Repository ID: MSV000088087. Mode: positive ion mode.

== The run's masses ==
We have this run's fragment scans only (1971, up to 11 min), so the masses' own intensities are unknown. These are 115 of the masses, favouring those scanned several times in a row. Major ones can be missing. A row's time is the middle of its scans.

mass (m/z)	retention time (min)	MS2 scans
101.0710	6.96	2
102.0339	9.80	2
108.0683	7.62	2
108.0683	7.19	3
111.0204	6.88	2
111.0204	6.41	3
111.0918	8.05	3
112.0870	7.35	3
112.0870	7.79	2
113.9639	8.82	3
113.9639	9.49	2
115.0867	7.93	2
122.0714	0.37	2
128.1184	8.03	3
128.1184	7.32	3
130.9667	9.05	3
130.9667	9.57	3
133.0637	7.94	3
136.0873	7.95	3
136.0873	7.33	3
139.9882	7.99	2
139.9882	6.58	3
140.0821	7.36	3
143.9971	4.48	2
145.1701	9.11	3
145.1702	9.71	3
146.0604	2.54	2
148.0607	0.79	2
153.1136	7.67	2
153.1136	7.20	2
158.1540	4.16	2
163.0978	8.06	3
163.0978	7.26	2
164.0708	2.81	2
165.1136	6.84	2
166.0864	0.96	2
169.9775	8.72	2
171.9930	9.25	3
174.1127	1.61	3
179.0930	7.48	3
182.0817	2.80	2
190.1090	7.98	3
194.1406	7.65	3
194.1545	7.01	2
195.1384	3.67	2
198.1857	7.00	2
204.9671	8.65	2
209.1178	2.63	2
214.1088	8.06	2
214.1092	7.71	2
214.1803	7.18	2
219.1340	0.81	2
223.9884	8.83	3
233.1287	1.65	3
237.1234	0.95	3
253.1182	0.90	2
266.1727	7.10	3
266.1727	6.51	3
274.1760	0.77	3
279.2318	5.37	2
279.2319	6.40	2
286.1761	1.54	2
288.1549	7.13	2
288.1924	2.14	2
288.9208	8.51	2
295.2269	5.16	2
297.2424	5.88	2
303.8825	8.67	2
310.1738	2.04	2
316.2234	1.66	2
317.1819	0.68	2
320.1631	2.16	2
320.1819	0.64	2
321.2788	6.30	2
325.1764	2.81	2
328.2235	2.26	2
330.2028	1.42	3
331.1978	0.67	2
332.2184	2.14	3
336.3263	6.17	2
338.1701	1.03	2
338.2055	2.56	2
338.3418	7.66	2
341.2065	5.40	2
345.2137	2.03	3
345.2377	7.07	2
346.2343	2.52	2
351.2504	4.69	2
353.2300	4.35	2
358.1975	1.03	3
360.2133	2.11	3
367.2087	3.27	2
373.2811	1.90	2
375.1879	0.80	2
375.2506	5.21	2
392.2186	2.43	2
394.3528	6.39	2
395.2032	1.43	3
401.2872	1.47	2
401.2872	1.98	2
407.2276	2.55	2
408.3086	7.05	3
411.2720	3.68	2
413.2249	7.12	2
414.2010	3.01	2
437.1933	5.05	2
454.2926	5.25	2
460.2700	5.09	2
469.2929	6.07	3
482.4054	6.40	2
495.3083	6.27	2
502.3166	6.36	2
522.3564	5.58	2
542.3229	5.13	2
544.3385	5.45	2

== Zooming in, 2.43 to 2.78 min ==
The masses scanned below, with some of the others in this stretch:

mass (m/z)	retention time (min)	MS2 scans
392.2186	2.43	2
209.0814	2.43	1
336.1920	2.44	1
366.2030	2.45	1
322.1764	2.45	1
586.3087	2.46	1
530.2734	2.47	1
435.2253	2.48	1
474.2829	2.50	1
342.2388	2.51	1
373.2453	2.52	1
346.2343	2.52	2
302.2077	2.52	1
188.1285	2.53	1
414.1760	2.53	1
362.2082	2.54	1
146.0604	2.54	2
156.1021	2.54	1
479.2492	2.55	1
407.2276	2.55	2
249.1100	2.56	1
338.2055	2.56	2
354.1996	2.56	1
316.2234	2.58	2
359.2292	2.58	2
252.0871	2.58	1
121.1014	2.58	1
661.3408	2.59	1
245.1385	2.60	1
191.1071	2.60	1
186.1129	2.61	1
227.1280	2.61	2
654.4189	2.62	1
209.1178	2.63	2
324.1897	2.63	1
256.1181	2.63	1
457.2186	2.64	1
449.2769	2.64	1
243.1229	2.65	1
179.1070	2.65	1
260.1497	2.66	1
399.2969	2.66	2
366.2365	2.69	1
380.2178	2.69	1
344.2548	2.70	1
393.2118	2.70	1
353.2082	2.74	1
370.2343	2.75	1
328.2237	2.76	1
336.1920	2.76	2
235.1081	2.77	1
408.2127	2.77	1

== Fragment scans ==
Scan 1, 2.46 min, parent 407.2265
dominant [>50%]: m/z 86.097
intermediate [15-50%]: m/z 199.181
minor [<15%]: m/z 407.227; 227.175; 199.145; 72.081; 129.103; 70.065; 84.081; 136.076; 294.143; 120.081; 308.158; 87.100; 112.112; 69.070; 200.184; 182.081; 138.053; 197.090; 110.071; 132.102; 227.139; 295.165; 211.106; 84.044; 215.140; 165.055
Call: Likely formula C18H32N4O5 ([M+Na]+, ion C18H32N4NaO5+). Another ion of the same compound would help confirm this. Estimated probability 0.92.
Peaks: 70.065 C4H8N+; 72.081 C4H10N+; 84.081 C5H10N+; 86.097 C5H12N+; 120.081 C8H10N+; 129.103 C6H13N2O+; 136.076 C8H10NO+; 199.145 C10H19N2O2+; 199.181 C11H23N2O+; 227.175 C12H23N2O2+; 294.143 C12H21N3NaO4+; 308.158 C13H23N3NaO4+ loss of C5H9NO; 407.227 C18H32N4NaO5+ precursor

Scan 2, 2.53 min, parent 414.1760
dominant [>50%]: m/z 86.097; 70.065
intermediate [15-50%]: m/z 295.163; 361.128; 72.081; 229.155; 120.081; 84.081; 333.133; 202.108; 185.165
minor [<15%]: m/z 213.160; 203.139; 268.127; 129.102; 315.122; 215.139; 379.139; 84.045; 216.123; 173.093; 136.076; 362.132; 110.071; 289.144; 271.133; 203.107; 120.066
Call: Ion formula C19H28NO9+; adduct and structure open. Estimated probability 0.93.
Peaks: 202.108 C9H16NO4+; 203.107 C13H15O2+; 216.123 C10H18NO4+; 271.133 C17H19O3+; 289.144 C17H21O4+; 315.122 C18H19O5+; 333.133 C18H21O6+; 361.128 C19H21O7+ loss of 2 H2O + NH3; 379.139 C19H23O8+ loss of H2O + NH3

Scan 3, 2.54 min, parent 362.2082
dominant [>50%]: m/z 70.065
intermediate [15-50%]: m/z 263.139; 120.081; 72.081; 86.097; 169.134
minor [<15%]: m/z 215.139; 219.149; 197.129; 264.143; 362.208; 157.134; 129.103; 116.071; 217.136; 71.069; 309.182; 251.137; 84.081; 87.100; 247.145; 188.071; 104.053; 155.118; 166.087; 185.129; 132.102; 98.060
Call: Likely formula C19H27N3O4 ([M+H]+, ion C19H28N3O4+). Estimated probability 0.79.
Candidates for C19H27N3O4 [M+H]+, with the chance of each: 9% Pro-Phe-Val, CC(C)C(NC(=O)C(Cc1ccccc1)NC(=O)C1CCCN1)C(=O)O; 3% Phe-Pro-Val, CC(C)C(NC(=O)C1CCCN1C(=O)C(N)Cc1ccccc1)C(=O)O; 88% something else
Peaks: 70.065 C4H8N+; 72.081 C4H10N+; 86.097 C5H12N+; 116.071 C5H10NO2+; 120.081 C8H10N+; 129.103 C6H13N2O+; 157.134 C8H17N2O+; 169.134 C9H17N2O+; 197.129 C10H17N2O2+; 215.139 C10H19N2O3+; 219.149 C13H19N2O+; 263.139 C14H19N2O3+ loss of C5H9NO; 309.182 C16H25N2O4+ loss of C3H3N; 362.208 C19H28N3O4+ precursor

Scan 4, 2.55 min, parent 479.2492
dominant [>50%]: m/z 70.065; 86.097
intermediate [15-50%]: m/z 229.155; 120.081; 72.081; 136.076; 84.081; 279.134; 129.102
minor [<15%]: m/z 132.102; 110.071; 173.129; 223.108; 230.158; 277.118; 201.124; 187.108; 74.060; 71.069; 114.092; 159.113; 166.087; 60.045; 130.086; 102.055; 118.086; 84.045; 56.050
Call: Likely formula C23H34N4O7 ([M+H]+, ion C23H35N4O7+). Estimated probability 0.97.
Candidates for C23H34N4O7 [M+H]+, with the chance of each: 8% CCC(C)C(NC(=O)C1CCCN1C(=O)C(Cc1ccc(O)cc1)NC(=O)C(N)CO)C(=O)O (in silico); 3% CC(C)CC(NC(=O)C1CCCN1C(=O)C(Cc1ccc(O)cc1)NC(=O)C(N)CO)C(=O)O (in silico); 89% something else
Peaks: 56.050 C3H6N+; 60.045 C2H6NO+; 70.065 C4H8N+; 72.081 C4H10N+; 74.060 C3H8NO+; 84.045 C4H6NO+; 84.081 C5H10N+; 86.097 C5H12N+; 102.055 C4H8NO2+; 110.071 C5H8N3+; 114.092 C6H12NO+; 118.086 C5H12NO2+; 120.081 C8H10N+; 129.102 C6H13N2O+; 130.086 C6H12NO2+; 132.102 C6H14NO2+; 136.076 C8H10NO+; 159.113 C7H15N2O2+; 166.087 C9H12NO2+; 173.129 C8H17N2O2+; 187.108 C8H15N2O3+; 201.124 C9H17N2O3+; 223.108 C11H15N2O3+; 229.155 C11H21N2O3+; 277.118 C14H17N2O4+; 279.134 C14H19N2O4+

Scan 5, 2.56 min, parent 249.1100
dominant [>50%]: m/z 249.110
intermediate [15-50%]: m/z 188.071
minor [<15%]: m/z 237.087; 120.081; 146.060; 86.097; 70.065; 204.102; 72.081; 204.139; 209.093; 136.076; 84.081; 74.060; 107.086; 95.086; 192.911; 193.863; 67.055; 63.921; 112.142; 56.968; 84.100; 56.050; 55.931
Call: By mass alone: 120.081 C8H10N+, 107.086 C8H11+, 95.086 C7H11+, 86.097 C5H12N+, 84.081 C5H10N+, 74.060 C3H8NO+, 72.081 C4H10N+, 70.065 C4H8N+, 67.055 C5H7+, 56.050 C3H6N+. Commonly read as 120.081 (phenylalanine immonium), 86.097 (leucine or isoleucine immonium), 84.081 (lysine or pipecolate immonium), though other structures fit. No formula scored well. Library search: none.

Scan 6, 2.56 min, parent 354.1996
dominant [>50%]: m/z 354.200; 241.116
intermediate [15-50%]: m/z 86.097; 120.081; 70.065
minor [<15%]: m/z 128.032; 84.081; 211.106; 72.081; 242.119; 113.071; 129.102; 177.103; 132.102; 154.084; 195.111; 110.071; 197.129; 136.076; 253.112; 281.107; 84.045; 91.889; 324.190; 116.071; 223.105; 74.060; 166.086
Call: Likely formula C15H29N3O5 ([M+Na]+, ion C15H29N3NaO5+). Estimated probability 0.91.
Peaks: 70.065 C4H8N+; 72.081 C4H10N+; 74.060 C3H8NO+; 84.045 C4H6NO+; 84.081 C5H10N+; 86.097 C5H12N+; 110.071 C5H8N3+; 113.071 C5H9N2O+; 116.071 C5H10NO2+; 120.081 C8H10N+; 128.032 C3H7NNaO3+; 129.102 C6H13N2O+; 132.102 C6H14NO2+; 136.076 C8H10NO+; 154.084 C6H13NNaO2+; 177.103 C10H13N2O+; 195.111 C8H16N2NaO2+; 197.129 C10H17N2O2+; 211.106 C8H16N2NaO3+; 223.105 C9H16N2NaO3+; 241.116 C9H18N2NaO4+; 324.190 C14H27N3NaO4+ loss of CH2O; 354.200 C15H29N3NaO5+ precursor

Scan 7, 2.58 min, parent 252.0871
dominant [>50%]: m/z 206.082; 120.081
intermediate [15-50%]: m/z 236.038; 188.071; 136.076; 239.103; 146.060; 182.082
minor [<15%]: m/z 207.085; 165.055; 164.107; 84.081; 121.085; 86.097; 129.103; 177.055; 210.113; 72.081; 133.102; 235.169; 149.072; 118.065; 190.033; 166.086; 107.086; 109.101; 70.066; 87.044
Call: Likely formula C12H13NO5 ([M+H]+, ion C12H14NO5+). Estimated probability 0.92.
Candidates for C12H13NO5 [M+H]+, with the chance of each: 15% n-carboxyacetyl-d-phenylalanine, O=C(O)CC(=O)NC(Cc1ccccc1)C(=O)O; 85% something else
Peaks: 72.081 C4H10N+; 84.081 C5H10N+; 118.065 C8H8N+; 120.081 C8H10N+; 133.102 C10H13+; 136.076 C8H10NO+; 146.060 C9H8NO+; 164.107 C10H14NO+ loss of C2O4; 165.055 C9H9O3+ loss of C3H5NO2; 166.086 C9H12NO2+ loss of C3H2O3; 177.055 C10H9O3+ loss of C2H5NO2; 182.082 C9H12NO3+ loss of C3H2O2; 188.071 C11H10NO2+ loss of CH2O2 + H2O; 206.082 C11H12NO3+ loss of CH2O2

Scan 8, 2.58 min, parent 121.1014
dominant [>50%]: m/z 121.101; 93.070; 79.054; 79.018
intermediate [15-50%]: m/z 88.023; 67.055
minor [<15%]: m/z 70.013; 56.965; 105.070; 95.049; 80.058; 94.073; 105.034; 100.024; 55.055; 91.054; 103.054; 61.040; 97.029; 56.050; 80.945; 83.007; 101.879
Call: Ion formula C9H13+; adduct and structure open. Possibly formed in the source. Estimated probability 0.93.
Peaks: 67.055 C5H7+ loss of C4H6; 79.054 C6H7+ loss of C3H6; 93.070 C7H9+ loss of C2H4; 105.070 C8H9+ loss of CH4; 121.101 C9H13+ precursor

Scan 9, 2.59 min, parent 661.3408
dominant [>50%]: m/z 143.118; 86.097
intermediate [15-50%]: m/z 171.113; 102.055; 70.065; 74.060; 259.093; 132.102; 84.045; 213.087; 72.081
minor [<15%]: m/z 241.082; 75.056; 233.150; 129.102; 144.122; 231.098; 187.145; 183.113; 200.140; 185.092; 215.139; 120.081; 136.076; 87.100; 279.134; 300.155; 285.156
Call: By mass alone: 171.113 C8H15N2O2+, 143.118 C7H15N2O+, 136.076 C8H10NO+, 132.102 C6H14NO2+, 129.102 C6H13N2O+, 120.081 C8H10N+, 102.055 C4H8NO2+, 86.097 C5H12N+, 84.045 C4H6NO+, 75.056 C2H7N2O+, 74.060 C3H8NO+, 72.081 C4H10N+, 70.065 C4H8N+. Commonly read as 86.097 (leucine or isoleucine immonium), 84.045 (glutamate or glutamine fragment), 70.065 (proline immonium), though other structures fit. Tentative formulas, best first: C28H49N6O12+ 0.42. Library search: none.

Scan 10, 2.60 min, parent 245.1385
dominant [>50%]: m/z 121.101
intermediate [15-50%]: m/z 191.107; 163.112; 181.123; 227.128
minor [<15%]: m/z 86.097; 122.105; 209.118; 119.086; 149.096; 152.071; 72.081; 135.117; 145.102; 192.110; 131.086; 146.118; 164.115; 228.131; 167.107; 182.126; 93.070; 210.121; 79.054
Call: Level 4: C12H20O5 | [M+H]+.
Peaks: 119.086 C9H11+; 121.101 C9H13+; 149.096 C10H13O+; 163.112 C11H15O+; 181.123 C11H17O2+ loss of CH2O2 + H2O; 191.107 C12H15O2+ loss of 3 H2O; 209.118 C12H17O3+ loss of 2 H2O; 227.128 C12H19O4+ loss of H2O

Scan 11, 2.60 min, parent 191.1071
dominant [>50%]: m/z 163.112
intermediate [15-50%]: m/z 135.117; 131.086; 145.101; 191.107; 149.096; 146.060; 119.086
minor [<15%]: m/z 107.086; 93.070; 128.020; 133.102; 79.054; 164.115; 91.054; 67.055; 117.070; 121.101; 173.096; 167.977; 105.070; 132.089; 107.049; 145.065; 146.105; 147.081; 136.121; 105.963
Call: Ion formula C12H15O2+; adduct and structure open. Estimated probability 0.99.
Peaks: 67.055 C5H7+; 79.054 C6H7+; 91.054 C7H7+; 93.070 C7H9+ loss of C5H6O2; 105.070 C8H9+ loss of C4H6O2; 107.049 C7H7O+ loss of C5H8O; 107.086 C8H11+ loss of C4H4O2; 117.070 C9H9+ loss of C3H6O2; 119.086 C9H11+ loss of C3H4O2; 121.101 C9H13+ loss of C3H2O2; 131.086 C10H11+ loss of C2H4O2; 133.102 C10H13+ loss of C2H2O2; 135.117 C10H15+ loss of C2O2; 145.065 C10H9O+ loss of C2H6O; 145.101 C11H13+ loss of CH2O2; 147.081 C10H11O+ loss of C2H4O; 149.096 C10H13O+ loss of C2H2O; 163.112 C11H15O+ loss of CO; 173.096 C12H13O+ loss of H2O; 191.107 C12H15O2+ precursor

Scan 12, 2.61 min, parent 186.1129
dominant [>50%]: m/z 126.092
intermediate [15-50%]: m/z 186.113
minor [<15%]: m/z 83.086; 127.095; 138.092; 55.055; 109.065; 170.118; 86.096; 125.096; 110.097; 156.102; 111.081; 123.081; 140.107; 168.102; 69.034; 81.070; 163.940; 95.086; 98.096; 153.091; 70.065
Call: Ion formula C9H16NO3+; adduct and structure open. Estimated probability 0.99.
Peaks: 55.055 C4H7+; 83.086 C6H11+; 109.065 C7H9O+ loss of C2H7NO2; 126.092 C7H12NO+ loss of C2H4O2; 138.092 C8H12NO+ loss of CH4O2; 186.113 C9H16NO3+ precursor

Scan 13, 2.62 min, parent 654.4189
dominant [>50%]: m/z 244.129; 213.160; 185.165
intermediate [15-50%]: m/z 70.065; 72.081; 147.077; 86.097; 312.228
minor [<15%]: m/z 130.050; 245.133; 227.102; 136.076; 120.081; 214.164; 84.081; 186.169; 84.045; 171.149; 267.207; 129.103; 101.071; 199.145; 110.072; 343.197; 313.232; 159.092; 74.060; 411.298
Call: By mass alone: 171.149 C9H19N2O+, 147.077 C5H11N2O3+, 136.076 C8H10NO+, 130.050 C5H8NO3+, 120.081 C8H10N+, 86.097 C5H12N+, 84.081 C5H10N+, 84.045 C4H6NO+, 72.081 C4H10N+, 70.065 C4H8N+. Commonly read as 86.097 (leucine or isoleucine immonium), 70.065 (proline immonium), though other structures fit. Tentative formulas, best first: C31H56N7O8+ 0.37. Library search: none.

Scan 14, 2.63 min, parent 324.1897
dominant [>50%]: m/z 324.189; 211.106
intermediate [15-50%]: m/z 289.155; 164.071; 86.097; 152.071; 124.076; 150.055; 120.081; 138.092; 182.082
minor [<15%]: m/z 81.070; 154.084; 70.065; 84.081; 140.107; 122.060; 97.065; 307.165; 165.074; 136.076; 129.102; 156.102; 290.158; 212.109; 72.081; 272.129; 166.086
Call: Likely formula C14H27N3O4 ([M+Na]+, ion C14H27N3NaO4+). Estimated probability 0.74.
Peaks: 70.065 C4H8N+; 72.081 C4H10N+; 81.070 C6H9+; 84.081 C5H10N+; 86.097 C5H12N+; 97.065 C6H9O+; 120.081 C8H10N+; 122.060 C7H8NO+; 124.076 C7H10NO+; 129.102 C6H13N2O+; 136.076 C8H10NO+; 138.092 C8H12NO+; 140.107 C8H14NO+; 150.055 C8H8NO2+; 152.071 C8H10NO2+; 154.084 C6H13NNaO2+; 156.102 C8H14NO2+; 164.071 C9H10NO2+; 166.086 C9H12NO2+; 182.082 C9H12NO3+; 211.106 C8H16N2NaO3+; 324.189 C14H27N3NaO4+ precursor

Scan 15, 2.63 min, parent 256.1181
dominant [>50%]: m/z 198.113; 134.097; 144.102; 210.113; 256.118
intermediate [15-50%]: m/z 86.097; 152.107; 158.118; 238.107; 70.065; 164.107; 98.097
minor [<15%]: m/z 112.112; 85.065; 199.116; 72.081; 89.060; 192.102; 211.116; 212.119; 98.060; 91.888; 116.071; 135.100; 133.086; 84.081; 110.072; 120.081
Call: Likely formula C12H17NO5 ([M+H]+, ion C12H18NO5+). Estimated probability 0.91.
Peaks: 70.065 C4H8N+; 72.081 C4H10N+; 84.081 C5H10N+; 85.065 C5H9O+; 86.097 C5H12N+; 89.060 C4H9O2+; 98.060 C5H8NO+; 98.097 C6H12N+; 112.112 C7H14N+; 116.071 C5H10NO2+; 120.081 C8H10N+; 133.086 C6H13O3+; 134.097 C9H12N+; 144.102 C7H14NO2+; 152.107 C9H14NO+; 158.118 C8H16NO2+ loss of C4H2O3; 164.107 C10H14NO+ loss of C2H4O4; 192.102 C11H14NO2+ loss of CH2O2 + H2O; 198.113 C10H16NO3+ loss of C2H2O2; 210.113 C11H16NO3+ loss of CH2O2; 238.107 C12H16NO4+ loss of H2O; 256.118 C12H18NO5+ precursor

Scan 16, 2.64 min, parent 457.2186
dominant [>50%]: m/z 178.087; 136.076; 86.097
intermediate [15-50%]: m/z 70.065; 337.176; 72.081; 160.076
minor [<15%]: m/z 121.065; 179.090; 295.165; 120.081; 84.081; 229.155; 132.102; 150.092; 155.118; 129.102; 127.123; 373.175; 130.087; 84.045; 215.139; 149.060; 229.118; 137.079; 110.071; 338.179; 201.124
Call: Likely formula C21H32N2O9 ([M+H]+, ion C21H33N2O9+). Estimated probability 0.73. Likely class: Carboxylic acids and derivatives.
Peaks: 70.065 C4H8N+; 72.081 C4H10N+; 84.045 C4H6NO+; 84.081 C5H10N+; 86.097 C5H12N+; 120.081 C8H10N+; 121.065 C8H9O+; 127.123 C7H15N2+; 129.102 C6H13N2O+; 130.087 C6H12NO2+; 132.102 C6H14NO2+; 136.076 C8H10NO+; 149.060 C9H9O2+; 150.092 C9H12NO+; 155.118 C8H15N2O+; 160.076 C10H10NO+; 178.087 C10H12NO2+; 201.124 C9H17N2O3+; 215.139 C10H19N2O3+; 229.118 C10H17N2O4+; 229.155 C11H21N2O3+; 295.165 C15H23N2O4+; 337.176 C17H25N2O5+; 373.175 C20H25N2O5+

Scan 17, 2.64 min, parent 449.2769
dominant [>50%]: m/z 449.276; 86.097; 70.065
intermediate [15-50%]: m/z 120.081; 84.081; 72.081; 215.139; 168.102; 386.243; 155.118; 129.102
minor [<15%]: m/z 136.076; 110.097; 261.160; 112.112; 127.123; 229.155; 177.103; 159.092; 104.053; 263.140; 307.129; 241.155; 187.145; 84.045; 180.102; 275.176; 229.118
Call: Ion formula probably C23H37N4O5+. This scan alone may not settle the call. Estimated probability 0.66.
Peaks: 70.065 C4H8N+; 72.081 C4H10N+; 84.045 C4H6NO+; 84.081 C5H10N+; 86.097 C5H12N+; 110.097 C7H12N+; 112.112 C7H14N+; 120.081 C8H10N+; 127.123 C7H15N2+; 129.102 C6H13N2O+; 136.076 C8H10NO+; 155.118 C8H15N2O+; 159.092 C10H11N2+; 168.102 C9H14NO2+; 177.103 C10H13N2O+; 180.102 C10H14NO2+; 187.145 C9H19N2O2+; 215.139 C10H19N2O3+; 229.118 C10H17N2O4+; 229.155 C11H21N2O3+; 241.155 C12H21N2O3+; 261.160 C15H21N2O2+; 263.140 C14H19N2O3+; 275.176 C16H23N2O2+; 307.129 C15H19N2O5+; 386.243 C22H32N3O3+ loss of CH5NO2; 449.276 C23H37N4O5+ precursor

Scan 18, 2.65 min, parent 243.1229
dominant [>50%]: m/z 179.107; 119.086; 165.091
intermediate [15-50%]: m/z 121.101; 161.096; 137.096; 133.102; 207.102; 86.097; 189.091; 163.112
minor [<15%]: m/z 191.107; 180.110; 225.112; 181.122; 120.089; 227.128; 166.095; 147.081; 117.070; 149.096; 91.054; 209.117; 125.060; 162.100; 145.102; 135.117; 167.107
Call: Level 4: C12H19O5+.
Peaks: 91.054 C7H7+; 117.070 C9H9+; 119.086 C9H11+; 121.101 C9H13+; 125.060 C7H9O2+; 133.102 C10H13+; 137.096 C9H13O+; 145.102 C11H13+; 147.081 C10H11O+; 149.096 C10H13O+ loss of C2H6O4; 161.096 C11H13O+; 163.112 C11H15O+ loss of CH4O4; 165.091 C10H13O2+ loss of C2H6O3; 179.107 C11H15O2+ loss of CH2O2 + H2O; 181.122 C11H17O2+ loss of CH2O3; 189.091 C12H13O2+ loss of 3 H2O; 207.102 C12H15O3+ loss of 2 H2O; 225.112 C12H17O4+ loss of H2O

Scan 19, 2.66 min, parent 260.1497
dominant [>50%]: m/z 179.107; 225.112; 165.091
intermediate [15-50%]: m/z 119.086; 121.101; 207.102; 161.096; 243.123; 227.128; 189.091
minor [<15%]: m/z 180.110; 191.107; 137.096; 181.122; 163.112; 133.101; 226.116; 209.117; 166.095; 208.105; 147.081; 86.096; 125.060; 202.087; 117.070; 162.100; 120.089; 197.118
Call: Likely formula C12H18O5 ([M+NH4]+, ion C12H22NO5+). Estimated probability 0.99.
Peaks: 119.086 C9H11+; 121.101 C9H13+; 133.101 C10H13+; 137.096 C9H13O+; 147.081 C10H11O+; 161.096 C11H13O+; 163.112 C11H15O+; 165.091 C10H13O2+; 179.107 C11H15O2+; 181.122 C11H17O2+ loss of CH5NO3; 189.091 C12H13O2+; 207.102 C12H15O3+ loss of 2 H2O + NH3; 225.112 C12H17O4+ loss of H2O + NH3; 243.123 C12H19O5+ loss of NH3

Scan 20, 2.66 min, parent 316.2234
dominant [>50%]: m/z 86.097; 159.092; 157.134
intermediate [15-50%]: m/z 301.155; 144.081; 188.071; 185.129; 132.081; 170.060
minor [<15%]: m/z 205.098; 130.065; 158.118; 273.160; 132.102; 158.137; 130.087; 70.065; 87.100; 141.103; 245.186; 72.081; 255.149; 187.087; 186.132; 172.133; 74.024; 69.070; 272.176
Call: Ion formula probably C15H30N3O4+. Estimated probability 0.71.
Peaks: 70.065 C4H8N+; 86.097 C5H12N+; 130.065 C9H8N+; 130.087 C6H12NO2+; 132.081 C9H10N+; 132.102 C6H14NO2+; 144.081 C10H10N+; 157.134 C8H17N2O+; 158.118 C8H16NO2+; 159.092 C10H11N2+; 170.060 C11H8NO+; 185.129 C9H17N2O2+

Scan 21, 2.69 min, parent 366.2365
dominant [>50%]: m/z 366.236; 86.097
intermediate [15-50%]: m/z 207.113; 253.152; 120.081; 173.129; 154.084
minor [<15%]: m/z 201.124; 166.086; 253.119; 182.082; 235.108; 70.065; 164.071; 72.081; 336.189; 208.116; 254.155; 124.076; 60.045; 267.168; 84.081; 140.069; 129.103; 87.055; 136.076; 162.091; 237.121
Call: Likely formula C17H33N3O4 ([M+Na]+, ion C17H33N3NaO4+). Estimated probability 0.92.
Peaks: 60.045 C2H6NO+; 70.065 C4H8N+; 72.081 C4H10N+; 84.081 C5H10N+; 86.097 C5H12N+; 87.055 C3H7N2O+; 120.081 C8H10N+; 124.076 C7H10NO+; 129.103 C6H13N2O+; 136.076 C8H10NO+; 140.069 C5H11NNaO2+; 154.084 C6H13NNaO2+; 162.091 C10H12NO+; 164.071 C9H10NO2+; 166.086 C9H12NO2+; 173.129 C8H17N2O2+; 182.082 C9H12NO3+; 201.124 C9H17N2O3+; 237.121 C10H18N2NaO3+; 253.152 C11H22N2NaO3+; 267.168 C12H24N2NaO3+ loss of C5H9NO; 336.189 C15H27N3NaO4+ loss of C2H6; 366.236 C17H33N3NaO4+ precursor

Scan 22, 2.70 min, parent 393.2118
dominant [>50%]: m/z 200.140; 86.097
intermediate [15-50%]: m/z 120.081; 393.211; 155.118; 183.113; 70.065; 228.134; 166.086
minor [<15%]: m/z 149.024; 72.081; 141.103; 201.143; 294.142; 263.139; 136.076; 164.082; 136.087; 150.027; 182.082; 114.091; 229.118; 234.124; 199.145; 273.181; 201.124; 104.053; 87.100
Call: Likely formula C19H28N4O5 ([M+H]+, ion C19H29N4O5+). Estimated probability 0.90.
Peaks: 70.065 C4H8N+; 72.081 C4H10N+; 86.097 C5H12N+; 114.091 C6H12NO+; 120.081 C8H10N+; 136.076 C8H10NO+; 136.087 C7H10N3+; 141.103 C7H13N2O+; 149.024 C8H5O3+; 155.118 C8H15N2O+; 164.082 C8H10N3O+; 166.086 C9H12NO2+; 182.082 C9H12NO3+; 183.113 C9H15N2O2+; 199.145 C10H19N2O2+; 200.140 C9H18N3O2+; 201.124 C9H17N2O3+; 228.134 C10H18N3O3+; 229.118 C10H17N2O4+; 234.124 C12H16N3O2+; 263.139 C14H19N2O3+; 273.181 C13H25N2O4+; 393.211 C19H29N4O5+ precursor

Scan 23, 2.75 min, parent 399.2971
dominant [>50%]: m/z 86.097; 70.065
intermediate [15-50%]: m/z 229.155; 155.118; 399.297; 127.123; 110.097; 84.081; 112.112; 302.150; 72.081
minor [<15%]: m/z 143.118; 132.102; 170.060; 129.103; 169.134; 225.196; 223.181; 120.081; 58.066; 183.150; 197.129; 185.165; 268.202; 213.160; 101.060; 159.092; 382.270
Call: Ion formula probably C20H39N4O4+. Estimated probability 0.70.
Peaks: 58.066 C3H8N+; 70.065 C4H8N+; 72.081 C4H10N+; 84.081 C5H10N+; 86.097 C5H12N+; 101.060 C5H9O2+; 110.097 C7H12N+; 112.112 C7H14N+; 120.081 C8H10N+; 127.123 C7H15N2+; 129.103 C6H13N2O+; 132.102 C6H14NO2+; 143.118 C7H15N2O+; 155.118 C8H15N2O+; 159.092 C10H11N2+; 169.134 C9H17N2O+; 170.060 C11H8NO+; 183.150 C10H19N2O+; 185.165 C10H21N2O+; 197.129 C10H17N2O2+; 213.160 C11H21N2O2+; 223.181 C13H23N2O+; 225.196 C13H25N2O+; 229.155 C11H21N2O3+; 268.202 C14H26N3O2+; 382.270 C20H36N3O4+ loss of NH3; 399.297 C20H39N4O4+ precursor

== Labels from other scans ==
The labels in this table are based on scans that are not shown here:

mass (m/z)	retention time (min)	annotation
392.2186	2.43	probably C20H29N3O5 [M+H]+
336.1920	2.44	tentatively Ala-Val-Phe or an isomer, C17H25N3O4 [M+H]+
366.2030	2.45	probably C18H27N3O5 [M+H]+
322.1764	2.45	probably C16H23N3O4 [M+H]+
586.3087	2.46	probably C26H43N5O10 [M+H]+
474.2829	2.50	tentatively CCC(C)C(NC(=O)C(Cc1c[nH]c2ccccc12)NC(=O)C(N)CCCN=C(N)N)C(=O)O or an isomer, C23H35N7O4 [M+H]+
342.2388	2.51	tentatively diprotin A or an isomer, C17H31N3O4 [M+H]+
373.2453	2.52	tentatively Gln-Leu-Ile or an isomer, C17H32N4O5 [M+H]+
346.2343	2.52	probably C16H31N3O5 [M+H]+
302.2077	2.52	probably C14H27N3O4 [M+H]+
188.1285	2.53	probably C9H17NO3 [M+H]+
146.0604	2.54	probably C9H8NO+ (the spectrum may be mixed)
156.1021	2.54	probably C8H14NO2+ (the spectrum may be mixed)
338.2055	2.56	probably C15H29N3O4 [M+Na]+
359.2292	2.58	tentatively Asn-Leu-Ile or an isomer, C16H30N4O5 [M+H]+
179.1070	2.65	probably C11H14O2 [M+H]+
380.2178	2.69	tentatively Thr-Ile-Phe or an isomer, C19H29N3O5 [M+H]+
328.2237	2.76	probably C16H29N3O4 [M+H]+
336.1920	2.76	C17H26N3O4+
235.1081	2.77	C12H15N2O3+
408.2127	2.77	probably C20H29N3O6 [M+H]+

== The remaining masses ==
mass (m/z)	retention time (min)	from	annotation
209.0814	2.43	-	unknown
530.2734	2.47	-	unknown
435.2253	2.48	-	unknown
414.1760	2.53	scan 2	C19H28NO9+
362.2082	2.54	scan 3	probably C19H27N3O4 [M+H]+
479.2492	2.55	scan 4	probably C23H34N4O7 [M+H]+
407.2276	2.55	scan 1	probably C18H32N4O5 [M+Na]+
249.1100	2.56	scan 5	unknown
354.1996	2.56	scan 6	probably C15H29N3O5 [M+Na]+
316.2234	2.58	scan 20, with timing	probably [M+H]+ of the molecule that gives 338.2055 (C15H29N3O4)
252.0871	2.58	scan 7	probably C12H13NO5 [M+H]+
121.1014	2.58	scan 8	C9H13+
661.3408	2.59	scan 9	unknown
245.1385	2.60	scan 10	probably C12H20O5 [M+H]+
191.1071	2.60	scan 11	C12H15O2+
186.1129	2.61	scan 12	C9H16NO3+
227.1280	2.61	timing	probably [M+H-H2O]+ of the molecule that gives 245.1385 (C12H20O5)
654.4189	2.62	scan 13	unknown
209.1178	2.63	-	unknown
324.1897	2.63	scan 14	probably C14H27N3O4 [M+Na]+
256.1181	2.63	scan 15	probably C12H17NO5 [M+H]+
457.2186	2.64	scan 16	probably C21H32N2O9 [M+H]+
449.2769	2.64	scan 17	tentatively C23H37N4O5+
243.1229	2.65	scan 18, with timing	probably [M+H]+ of the molecule that gives 260.1497 (C12H18O5)
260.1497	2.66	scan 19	probably C12H18O5 [M+NH4]+
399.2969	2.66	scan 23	tentatively C20H39N4O4+
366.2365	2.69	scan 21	probably C17H33N3O4 [M+Na]+
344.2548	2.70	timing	probably [M+H]+ of the molecule that gives 366.2365 (C17H33N3O4)
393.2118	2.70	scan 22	probably C19H28N4O5 [M+H]+
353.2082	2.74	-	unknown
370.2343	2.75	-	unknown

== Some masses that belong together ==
- At 2.56 min, 2 masses probably come from one molecule, C15H29N3O4: 338.2055 [M+Na]+ and 316.2234 [M+H]+.
- At 2.60 min, 2 masses probably come from one molecule, C12H20O5: 245.1385 [M+H]+ and 227.1280 [M+H-H2O]+.
- At 2.66 min, 2 masses probably come from one molecule, C12H18O5: 260.1497 [M+NH4]+ and 243.1229 [M+H]+.
- At 2.69 min, 2 masses probably come from one molecule, C17H33N3O4: 366.2365 [M+Na]+ and 344.2548 [M+H]+.